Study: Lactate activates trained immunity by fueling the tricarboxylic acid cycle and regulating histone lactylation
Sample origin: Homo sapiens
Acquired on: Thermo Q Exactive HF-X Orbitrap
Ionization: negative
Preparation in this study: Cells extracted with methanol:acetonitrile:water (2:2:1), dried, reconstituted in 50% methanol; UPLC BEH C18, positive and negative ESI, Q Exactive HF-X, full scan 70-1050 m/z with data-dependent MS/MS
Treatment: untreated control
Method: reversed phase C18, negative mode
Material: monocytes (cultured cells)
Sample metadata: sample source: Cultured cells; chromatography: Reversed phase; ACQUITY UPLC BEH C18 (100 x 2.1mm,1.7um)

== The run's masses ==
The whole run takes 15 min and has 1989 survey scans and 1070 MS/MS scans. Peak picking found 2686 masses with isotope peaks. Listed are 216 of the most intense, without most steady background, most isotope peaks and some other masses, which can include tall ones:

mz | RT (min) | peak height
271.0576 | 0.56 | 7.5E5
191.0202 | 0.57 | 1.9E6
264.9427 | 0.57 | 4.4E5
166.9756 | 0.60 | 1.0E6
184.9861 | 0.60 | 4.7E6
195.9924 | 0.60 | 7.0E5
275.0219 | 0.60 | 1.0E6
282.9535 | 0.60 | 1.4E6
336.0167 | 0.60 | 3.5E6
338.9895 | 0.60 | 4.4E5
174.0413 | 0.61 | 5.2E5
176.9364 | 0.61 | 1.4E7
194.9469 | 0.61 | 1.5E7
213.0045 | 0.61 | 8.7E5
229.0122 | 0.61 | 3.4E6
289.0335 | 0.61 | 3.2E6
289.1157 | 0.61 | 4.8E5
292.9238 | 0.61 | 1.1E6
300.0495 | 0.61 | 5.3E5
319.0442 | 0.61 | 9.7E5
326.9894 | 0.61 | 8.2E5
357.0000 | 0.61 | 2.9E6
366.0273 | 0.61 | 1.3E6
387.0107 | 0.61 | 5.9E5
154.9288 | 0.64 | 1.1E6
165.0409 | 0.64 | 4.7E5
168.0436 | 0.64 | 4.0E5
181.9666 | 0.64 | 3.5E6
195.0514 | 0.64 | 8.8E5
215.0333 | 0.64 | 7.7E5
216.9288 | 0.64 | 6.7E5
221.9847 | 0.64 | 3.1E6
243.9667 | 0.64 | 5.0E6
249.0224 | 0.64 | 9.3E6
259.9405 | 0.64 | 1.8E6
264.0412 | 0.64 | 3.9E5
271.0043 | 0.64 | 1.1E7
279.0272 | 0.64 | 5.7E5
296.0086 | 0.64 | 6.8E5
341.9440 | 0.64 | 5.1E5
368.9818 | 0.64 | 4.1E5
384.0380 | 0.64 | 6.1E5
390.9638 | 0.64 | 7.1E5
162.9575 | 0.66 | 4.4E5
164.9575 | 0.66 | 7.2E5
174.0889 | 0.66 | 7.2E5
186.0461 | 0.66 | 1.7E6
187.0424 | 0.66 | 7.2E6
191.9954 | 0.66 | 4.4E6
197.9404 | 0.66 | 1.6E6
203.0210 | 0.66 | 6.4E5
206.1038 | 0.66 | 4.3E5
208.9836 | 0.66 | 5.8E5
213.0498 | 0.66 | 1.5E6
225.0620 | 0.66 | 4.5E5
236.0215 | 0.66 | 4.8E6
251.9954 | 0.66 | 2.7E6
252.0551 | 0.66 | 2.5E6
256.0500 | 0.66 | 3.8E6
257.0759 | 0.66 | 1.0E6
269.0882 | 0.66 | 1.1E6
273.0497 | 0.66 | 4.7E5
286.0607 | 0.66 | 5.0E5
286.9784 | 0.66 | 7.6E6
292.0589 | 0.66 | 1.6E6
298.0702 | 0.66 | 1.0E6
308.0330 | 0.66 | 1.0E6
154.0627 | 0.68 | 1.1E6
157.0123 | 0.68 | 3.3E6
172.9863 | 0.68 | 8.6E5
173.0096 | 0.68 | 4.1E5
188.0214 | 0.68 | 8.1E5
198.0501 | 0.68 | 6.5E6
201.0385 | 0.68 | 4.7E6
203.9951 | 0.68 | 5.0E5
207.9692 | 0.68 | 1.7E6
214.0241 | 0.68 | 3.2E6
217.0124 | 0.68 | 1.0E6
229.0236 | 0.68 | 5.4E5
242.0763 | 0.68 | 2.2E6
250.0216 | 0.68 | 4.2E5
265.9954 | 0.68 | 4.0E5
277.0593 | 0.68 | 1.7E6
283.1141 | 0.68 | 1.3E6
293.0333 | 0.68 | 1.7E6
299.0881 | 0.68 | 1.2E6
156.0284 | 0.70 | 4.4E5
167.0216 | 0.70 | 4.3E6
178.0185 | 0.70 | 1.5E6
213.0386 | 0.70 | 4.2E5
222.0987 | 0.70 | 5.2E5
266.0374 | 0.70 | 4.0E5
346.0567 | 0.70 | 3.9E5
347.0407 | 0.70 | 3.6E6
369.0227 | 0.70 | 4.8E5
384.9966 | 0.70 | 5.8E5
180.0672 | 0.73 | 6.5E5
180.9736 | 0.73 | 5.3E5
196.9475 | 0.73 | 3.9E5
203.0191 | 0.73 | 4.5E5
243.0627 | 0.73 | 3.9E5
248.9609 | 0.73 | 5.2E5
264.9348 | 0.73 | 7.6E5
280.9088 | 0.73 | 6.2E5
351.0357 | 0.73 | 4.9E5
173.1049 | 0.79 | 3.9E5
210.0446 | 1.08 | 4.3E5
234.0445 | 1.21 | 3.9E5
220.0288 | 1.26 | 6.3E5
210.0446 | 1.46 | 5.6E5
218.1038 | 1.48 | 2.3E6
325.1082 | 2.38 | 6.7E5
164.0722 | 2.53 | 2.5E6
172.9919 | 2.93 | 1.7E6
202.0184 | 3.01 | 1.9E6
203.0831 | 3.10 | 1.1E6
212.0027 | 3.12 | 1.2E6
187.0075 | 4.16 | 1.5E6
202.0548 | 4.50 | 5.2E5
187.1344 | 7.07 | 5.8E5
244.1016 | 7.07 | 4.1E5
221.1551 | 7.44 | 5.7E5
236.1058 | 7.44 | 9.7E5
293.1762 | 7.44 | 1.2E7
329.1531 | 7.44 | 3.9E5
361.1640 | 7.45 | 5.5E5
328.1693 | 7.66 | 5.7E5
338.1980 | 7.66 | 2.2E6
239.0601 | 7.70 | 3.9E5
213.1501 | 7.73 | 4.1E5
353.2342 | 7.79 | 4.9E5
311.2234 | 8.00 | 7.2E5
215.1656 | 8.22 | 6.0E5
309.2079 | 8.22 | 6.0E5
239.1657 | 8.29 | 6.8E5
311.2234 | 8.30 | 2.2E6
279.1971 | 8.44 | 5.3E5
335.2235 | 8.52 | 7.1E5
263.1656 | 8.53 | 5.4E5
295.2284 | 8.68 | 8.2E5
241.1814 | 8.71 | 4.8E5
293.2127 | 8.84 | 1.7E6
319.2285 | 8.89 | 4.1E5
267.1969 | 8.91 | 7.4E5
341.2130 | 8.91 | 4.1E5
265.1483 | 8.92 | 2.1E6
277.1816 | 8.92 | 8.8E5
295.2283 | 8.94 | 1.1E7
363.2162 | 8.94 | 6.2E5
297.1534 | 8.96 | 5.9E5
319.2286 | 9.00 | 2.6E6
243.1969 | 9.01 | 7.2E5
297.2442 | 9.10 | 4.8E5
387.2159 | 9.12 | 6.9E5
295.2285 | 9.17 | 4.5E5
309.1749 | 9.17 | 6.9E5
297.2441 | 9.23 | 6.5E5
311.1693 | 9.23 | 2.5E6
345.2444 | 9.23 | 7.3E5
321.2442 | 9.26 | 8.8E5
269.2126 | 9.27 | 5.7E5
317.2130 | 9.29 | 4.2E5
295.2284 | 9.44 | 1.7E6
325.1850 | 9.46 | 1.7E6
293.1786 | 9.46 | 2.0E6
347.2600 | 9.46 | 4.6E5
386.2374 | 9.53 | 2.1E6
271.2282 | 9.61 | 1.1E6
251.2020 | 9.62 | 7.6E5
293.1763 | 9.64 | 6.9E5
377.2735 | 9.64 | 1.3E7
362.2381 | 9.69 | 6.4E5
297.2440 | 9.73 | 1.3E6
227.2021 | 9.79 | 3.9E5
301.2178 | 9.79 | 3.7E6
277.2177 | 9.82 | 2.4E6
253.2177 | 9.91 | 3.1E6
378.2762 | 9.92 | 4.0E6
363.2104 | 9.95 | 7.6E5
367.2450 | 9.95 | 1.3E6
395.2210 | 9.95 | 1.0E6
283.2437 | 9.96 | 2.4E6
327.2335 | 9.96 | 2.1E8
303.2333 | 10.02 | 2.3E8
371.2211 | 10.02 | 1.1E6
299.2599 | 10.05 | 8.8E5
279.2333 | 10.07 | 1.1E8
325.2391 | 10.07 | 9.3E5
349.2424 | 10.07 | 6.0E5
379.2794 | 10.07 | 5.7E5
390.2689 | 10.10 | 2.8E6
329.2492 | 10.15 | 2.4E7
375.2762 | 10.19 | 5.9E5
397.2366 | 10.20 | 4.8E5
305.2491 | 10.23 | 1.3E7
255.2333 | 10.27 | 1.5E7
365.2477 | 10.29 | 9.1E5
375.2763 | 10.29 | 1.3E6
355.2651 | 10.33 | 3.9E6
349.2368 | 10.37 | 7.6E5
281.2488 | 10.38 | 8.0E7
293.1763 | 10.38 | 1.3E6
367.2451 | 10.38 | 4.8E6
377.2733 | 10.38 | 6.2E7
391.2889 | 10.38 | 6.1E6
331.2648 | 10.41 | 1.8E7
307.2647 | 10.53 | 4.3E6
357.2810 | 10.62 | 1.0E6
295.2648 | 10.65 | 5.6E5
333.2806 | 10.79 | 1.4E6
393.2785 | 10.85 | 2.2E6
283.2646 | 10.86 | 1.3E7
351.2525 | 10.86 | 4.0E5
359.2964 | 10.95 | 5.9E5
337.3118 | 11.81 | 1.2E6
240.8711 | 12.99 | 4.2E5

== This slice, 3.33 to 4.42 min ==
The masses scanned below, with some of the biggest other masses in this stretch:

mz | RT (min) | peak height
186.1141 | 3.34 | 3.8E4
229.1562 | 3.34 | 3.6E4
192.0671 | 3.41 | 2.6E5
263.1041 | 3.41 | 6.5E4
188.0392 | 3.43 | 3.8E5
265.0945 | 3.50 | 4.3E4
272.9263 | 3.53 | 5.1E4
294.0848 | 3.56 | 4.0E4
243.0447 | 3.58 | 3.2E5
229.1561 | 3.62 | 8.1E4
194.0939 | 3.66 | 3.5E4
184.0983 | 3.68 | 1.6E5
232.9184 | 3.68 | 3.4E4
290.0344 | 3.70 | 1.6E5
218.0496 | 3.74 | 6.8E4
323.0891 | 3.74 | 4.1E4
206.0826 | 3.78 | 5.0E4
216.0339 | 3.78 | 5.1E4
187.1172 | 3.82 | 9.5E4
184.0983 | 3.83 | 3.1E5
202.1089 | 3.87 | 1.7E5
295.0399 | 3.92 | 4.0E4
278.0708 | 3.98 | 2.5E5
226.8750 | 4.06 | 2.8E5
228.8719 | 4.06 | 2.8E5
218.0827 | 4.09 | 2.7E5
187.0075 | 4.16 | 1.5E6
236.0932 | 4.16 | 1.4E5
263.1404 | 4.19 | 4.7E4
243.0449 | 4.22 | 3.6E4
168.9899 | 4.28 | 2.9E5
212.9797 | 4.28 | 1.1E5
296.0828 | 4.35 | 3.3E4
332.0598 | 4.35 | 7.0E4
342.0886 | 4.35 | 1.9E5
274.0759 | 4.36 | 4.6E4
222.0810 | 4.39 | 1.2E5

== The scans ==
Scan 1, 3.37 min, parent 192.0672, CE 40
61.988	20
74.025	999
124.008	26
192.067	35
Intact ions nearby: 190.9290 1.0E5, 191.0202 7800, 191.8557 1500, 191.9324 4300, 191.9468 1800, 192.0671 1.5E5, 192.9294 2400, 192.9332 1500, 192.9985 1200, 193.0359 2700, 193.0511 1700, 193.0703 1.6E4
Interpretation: Composition C10H10NO3-; not identified further. Confidence 0.93.
Assigned peaks: 74.025 = C2H4NO2- loss of C8H6O; 192.067 = C10H10NO3- precursor

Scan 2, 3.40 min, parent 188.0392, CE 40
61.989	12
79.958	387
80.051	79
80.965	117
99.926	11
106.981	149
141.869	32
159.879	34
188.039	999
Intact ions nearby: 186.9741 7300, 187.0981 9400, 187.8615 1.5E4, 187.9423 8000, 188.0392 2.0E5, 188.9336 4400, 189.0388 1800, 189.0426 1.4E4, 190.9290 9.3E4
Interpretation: Composition C7H10NO3S-; not identified further. Confidence 1.00.
Assigned peaks: 80.051 = C5H6N- loss of C2H4O3S; 80.965 = HO3S- loss of C7H9N; 106.981 = C2H3O3S- loss of C5H7N; 188.039 = C7H10NO3S- precursor

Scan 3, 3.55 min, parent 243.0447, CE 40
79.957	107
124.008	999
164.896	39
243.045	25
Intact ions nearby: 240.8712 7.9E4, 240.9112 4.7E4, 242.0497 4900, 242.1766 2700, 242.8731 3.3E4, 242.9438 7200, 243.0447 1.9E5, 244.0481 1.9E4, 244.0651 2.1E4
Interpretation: Ion formula probably C9H11N2O4S-. Confidence 0.62.
Assigned peaks: 124.008 = C2H6NO3S- loss of C7H5NO; 243.045 = C9H11N2O4S- precursor

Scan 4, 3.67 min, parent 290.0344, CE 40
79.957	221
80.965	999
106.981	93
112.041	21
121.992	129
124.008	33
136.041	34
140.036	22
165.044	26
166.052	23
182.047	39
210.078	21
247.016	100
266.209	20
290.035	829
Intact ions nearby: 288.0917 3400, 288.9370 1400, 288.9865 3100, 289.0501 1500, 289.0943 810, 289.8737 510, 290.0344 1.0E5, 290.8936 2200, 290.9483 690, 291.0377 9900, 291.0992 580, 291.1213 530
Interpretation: C10H12NO7S-; most likely C10H13NO7S as [M-H]-. No structure assigned. Confidence 0.97.
Assigned peaks: 80.965 = HO3S-; 106.981 = C2H3O3S- loss of C8H9NO4; 121.992 = C2H4NO3S- loss of C8H8O4; 247.016 = C8H9NO6S-•; 290.035 = C10H12NO7S- precursor

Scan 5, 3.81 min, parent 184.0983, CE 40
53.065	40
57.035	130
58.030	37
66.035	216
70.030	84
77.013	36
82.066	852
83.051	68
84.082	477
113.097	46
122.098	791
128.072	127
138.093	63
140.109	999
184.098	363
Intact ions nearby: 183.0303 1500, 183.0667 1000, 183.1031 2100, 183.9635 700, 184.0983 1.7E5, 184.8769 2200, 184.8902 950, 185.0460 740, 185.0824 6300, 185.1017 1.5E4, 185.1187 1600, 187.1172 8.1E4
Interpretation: Composition C9H14NO3-; not identified further. Confidence 1.00.
Assigned peaks: 57.035 = C3H5O- loss of C6H9NO2; 66.035 = C4H4N- loss of C5H10O3; 70.030 = C3H4NO- loss of C6H10O2; 82.066 = C5H8N- loss of C4H6O3; 83.051 = C5H7O- loss of C4H7NO2; 84.082 = C5H10N- loss of C4H4O3; 113.097 = C7H13O- loss of C2HNO2; 122.098 = C8H12N- loss of CH2O3; 128.072 = C6H10NO2- loss of C3H4O; 138.093 = C8H12NO- loss of CH2O2; 140.109 = C8H14NO- loss of CO2; 184.098 = C9H14NO3- precursor

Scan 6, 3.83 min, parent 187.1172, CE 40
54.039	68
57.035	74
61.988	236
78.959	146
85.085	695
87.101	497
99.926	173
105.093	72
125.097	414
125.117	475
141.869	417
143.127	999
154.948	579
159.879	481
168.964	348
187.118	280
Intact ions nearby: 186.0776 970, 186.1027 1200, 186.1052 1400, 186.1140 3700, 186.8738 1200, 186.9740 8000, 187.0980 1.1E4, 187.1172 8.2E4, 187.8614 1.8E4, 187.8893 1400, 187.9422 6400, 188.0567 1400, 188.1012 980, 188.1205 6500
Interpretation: Losses from the precursor: CO2 to 143.127.

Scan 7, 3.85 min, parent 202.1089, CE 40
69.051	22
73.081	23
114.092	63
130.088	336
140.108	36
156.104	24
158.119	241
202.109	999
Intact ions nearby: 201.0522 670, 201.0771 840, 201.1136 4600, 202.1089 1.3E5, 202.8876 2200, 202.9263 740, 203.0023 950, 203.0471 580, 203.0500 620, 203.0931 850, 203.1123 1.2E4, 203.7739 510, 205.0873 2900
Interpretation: Composition C9H16NO4-; not identified further. Confidence 1.00. Likely class: Carboxylic acids and derivatives.
Assigned peaks: 114.092 = C6H12NO- loss of C3H4O3; 130.088 = C6H12NO2- loss of C3H4O2; 140.108 = C8H14NO- loss of CH2O3; 156.104 = C8H14NO2- loss of CH2O2; 158.119 = C8H16NO2- loss of CO2; 202.109 = C9H16NO4- precursor

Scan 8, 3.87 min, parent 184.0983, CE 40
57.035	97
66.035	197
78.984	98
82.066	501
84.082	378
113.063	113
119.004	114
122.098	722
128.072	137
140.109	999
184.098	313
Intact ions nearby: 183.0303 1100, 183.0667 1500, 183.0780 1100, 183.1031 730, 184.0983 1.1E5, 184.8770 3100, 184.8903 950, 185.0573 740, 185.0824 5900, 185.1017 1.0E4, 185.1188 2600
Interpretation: Composition C9H14NO3-; not identified further. Confidence 1.00.
Assigned peaks: 57.035 = C3H5O- loss of C6H9NO2; 66.035 = C4H4N- loss of C5H10O3; 82.066 = C5H8N- loss of C4H6O3; 84.082 = C5H10N- loss of C4H4O3; 122.098 = C8H12N- loss of CH2O3; 128.072 = C6H10NO2- loss of C3H4O; 140.109 = C8H14NO- loss of CO2; 184.098 = C9H14NO3- precursor

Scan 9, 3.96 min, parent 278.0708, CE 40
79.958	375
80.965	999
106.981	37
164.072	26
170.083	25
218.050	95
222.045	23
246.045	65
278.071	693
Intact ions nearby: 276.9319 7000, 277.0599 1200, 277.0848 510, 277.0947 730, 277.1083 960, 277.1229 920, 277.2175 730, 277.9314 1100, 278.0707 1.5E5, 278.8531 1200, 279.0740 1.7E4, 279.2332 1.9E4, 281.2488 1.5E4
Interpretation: C10H16NO6S-; most likely C10H17NO6S as [M-H]-. No structure assigned. Confidence 0.97.
Assigned peaks: 80.965 = HO3S- loss of C10H15NO3; 218.050 = C8H12NO4S- loss of C2H4O2; 246.045 = C9H12NO5S- loss of CH4O; 278.071 = C10H16NO6S- precursor

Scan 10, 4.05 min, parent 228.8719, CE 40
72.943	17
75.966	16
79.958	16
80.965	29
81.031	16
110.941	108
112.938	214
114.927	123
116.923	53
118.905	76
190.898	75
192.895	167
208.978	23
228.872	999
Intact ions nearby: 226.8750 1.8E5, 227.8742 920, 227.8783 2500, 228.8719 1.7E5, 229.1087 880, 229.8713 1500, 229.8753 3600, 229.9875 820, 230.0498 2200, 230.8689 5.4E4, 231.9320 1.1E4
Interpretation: Likely inorganic or metal-containing ion. Confidence 0.80.

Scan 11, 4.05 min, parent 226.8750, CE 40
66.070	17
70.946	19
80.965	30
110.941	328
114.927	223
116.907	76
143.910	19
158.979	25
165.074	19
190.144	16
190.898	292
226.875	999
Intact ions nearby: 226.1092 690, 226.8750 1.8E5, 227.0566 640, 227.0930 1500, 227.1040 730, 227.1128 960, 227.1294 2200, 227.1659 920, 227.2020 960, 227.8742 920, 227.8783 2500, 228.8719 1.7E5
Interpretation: Likely inorganic or metal-containing ion. Confidence 0.80.

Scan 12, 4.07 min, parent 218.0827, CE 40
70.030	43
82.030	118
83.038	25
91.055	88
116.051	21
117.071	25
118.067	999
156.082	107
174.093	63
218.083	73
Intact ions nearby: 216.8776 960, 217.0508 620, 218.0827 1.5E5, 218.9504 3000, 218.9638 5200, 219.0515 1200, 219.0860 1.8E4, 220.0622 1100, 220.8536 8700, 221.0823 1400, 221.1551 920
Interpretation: C12H12NO3-; most likely C12H13NO3 as [M-H]-. No structure assigned. Confidence 0.99.
Ranked candidates for C12H13NO3 [M-H]-: 3-phenyl-2-(prop-2-enoylamino)propanoic acid, C=CC(=O)NC(Cc1ccccc1)C(=O)O 17%; something else 83%
Assigned peaks: 70.030 = C3H4NO- loss of C9H8O2; 82.030 = C4H4NO- loss of C8H8O2; 91.055 = C7H7- loss of C5H5NO3; 118.067 = C8H8N- loss of C4H4O3; 156.082 = C11H10N- loss of CH2O3; 174.093 = C11H12NO- loss of CO2; 218.083 = C12H12NO3- precursor

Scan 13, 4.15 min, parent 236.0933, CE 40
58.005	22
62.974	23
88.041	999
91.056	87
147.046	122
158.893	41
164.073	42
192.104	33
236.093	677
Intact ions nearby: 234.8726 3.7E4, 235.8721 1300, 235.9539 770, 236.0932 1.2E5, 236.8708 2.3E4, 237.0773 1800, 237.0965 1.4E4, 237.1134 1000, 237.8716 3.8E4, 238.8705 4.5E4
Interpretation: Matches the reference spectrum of N-lactoyl-phenylalanine. Formula C12H15NO4, ion [M-H]-, structure CC(O)C(=O)NC(Cc1ccccc1)C(=O)O. Belongs to Organic acids and derivatives > Carboxylic acids and derivatives.
Assigned peaks: 88.041 = C3H6NO2- loss of C9H8O2; 91.056 = C7H7- (piece *Cc1ccccc1); 147.046 = C9H7O2- (piece *C(Cc1ccccc1)C(=O)O); 164.073 = C9H10NO2- (piece *NC(Cc1ccccc1)C(=O)O); 192.104 = C11H14NO2- loss of CO2; 236.093 = C12H14NO4- precursor

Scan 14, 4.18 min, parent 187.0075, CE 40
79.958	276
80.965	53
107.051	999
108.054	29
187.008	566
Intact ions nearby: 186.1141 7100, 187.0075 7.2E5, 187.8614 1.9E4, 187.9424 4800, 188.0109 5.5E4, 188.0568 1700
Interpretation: Likely p-Cresol sulfate, Cc1ccc(OS(=O)(=O)O)cc1 (C7H8O4S, [M-H]-). Confidence 0.74. Likely class: Organic sulfuric acids and derivatives.
Ranked candidates for C7H8O4S [M-H]-: p-Cresol sulfate, Cc1ccc(OS(=O)(=O)O)cc1 74%; o-cresol sulfate, Cc1ccccc1OS(=O)(=O)O 5%; something else 21%
Assigned peaks: 80.965 = HO3S- loss of C7H6O; 107.051 = C7H7O- (piece *Oc1ccc(C)cc1); 187.008 = C7H7O4S- precursor

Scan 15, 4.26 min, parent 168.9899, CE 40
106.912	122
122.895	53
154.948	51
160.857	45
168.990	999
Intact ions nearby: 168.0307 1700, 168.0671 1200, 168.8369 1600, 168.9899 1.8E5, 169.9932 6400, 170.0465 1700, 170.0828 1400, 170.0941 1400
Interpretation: Likely inorganic or metal-containing ion. Confidence 0.65.

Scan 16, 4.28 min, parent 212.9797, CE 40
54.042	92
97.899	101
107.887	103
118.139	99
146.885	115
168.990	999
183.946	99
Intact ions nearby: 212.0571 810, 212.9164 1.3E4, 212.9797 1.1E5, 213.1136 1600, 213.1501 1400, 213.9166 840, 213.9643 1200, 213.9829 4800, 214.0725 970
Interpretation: [M-H]- of C4HF7O2; best candidate, uncertain: PFBA, O=C(O)C(F)(F)C(F)(F)C(F)(F)F. Confidence 0.65. Likely class: Alkyl halides.
Ranked candidates for C4HF7O2 [M-H]-: PFBA, O=C(O)C(F)(F)C(F)(F)C(F)(F)F 65%; 2,3,3,3-tetrafluoro-2-(trifluoromethyl)propanoic acid, O=C(O)C(F)(C(F)(F)F)C(F)(F)F 4%; something else 31%
Assigned peaks: 168.990 = C3F7- loss of CO2

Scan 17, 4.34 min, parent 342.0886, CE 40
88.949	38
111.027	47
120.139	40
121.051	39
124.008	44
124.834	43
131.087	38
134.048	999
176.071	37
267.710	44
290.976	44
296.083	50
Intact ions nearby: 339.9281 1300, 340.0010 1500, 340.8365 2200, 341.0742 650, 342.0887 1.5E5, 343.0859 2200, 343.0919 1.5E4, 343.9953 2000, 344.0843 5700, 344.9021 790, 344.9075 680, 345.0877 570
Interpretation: Ion formula probably C12H16N5O5S-. Confidence 0.88.
Assigned peaks: 111.027 = C6H7S-; 124.008 = C2H6NO3S-; 134.048 = C5H4N5-; 296.083 = C11H14N5O3S- loss of CH2O2

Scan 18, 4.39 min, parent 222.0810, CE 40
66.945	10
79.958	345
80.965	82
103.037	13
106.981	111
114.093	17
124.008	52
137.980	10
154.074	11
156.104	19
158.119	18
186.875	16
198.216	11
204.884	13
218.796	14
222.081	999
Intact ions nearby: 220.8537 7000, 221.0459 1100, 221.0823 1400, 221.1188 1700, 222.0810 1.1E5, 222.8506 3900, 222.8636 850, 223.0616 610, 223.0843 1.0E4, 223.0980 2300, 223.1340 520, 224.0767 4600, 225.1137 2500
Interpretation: Likely inorganic or metal-containing ion. Confidence 0.80.

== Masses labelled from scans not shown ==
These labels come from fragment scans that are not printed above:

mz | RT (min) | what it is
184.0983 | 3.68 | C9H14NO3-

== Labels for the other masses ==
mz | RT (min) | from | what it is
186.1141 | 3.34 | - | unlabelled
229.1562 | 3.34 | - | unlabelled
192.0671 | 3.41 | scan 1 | C10H10NO3-
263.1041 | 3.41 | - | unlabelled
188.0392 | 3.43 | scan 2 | C7H10NO3S-
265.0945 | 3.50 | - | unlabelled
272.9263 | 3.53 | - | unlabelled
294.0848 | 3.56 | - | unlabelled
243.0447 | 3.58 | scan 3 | tentatively C9H11N2O4S-
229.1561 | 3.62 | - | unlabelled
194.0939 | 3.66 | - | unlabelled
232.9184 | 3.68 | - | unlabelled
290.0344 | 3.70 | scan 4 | probably C10H13NO7S [M-H]-
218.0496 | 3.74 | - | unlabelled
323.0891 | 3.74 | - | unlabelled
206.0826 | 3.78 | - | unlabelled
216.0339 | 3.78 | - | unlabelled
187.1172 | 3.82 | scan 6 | unlabelled
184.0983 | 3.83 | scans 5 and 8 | C9H14NO3-
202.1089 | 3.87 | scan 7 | C9H16NO4-
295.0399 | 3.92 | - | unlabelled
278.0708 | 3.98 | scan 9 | probably C10H17NO6S [M-H]-
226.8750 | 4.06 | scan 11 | probably an inorganic or metal-containing ion
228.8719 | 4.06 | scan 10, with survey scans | probably an isotope peak of 226.8750
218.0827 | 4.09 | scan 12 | probably C12H13NO3 [M-H]-
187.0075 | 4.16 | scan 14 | likely p-Cresol sulfate, C7H8O4S [M-H]-
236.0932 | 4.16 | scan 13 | putatively N-lactoyl-phenylalanine, C12H15NO4 [M-H]-
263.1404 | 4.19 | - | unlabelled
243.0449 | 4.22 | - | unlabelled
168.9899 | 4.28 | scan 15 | probably an inorganic or metal-containing ion
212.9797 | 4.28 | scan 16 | tentatively PFBA, C4HF7O2 [M-H]-, usually a lab contaminant
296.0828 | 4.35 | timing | probably [M-H]- of the molecule that gives 342.0886 (tentatively C11H15N5O3S)
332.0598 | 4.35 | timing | probably [M+Cl]- of the molecule that gives 342.0886 (tentatively C11H15N5O3S)
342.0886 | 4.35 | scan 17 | tentatively C12H16N5O5S-, which with 296.0828 and 332.0598 fits [M+HCOO]- of C11H15N5O3S
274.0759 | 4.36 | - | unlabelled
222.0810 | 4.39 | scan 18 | probably an inorganic or metal-containing ion

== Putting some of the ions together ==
- At 4.35 min, 3 masses probably come from one molecule, C11H15N5O3S: 342.0886 [M+HCOO]-, 296.0828 [M-H]- and 332.0598 [M+Cl]-.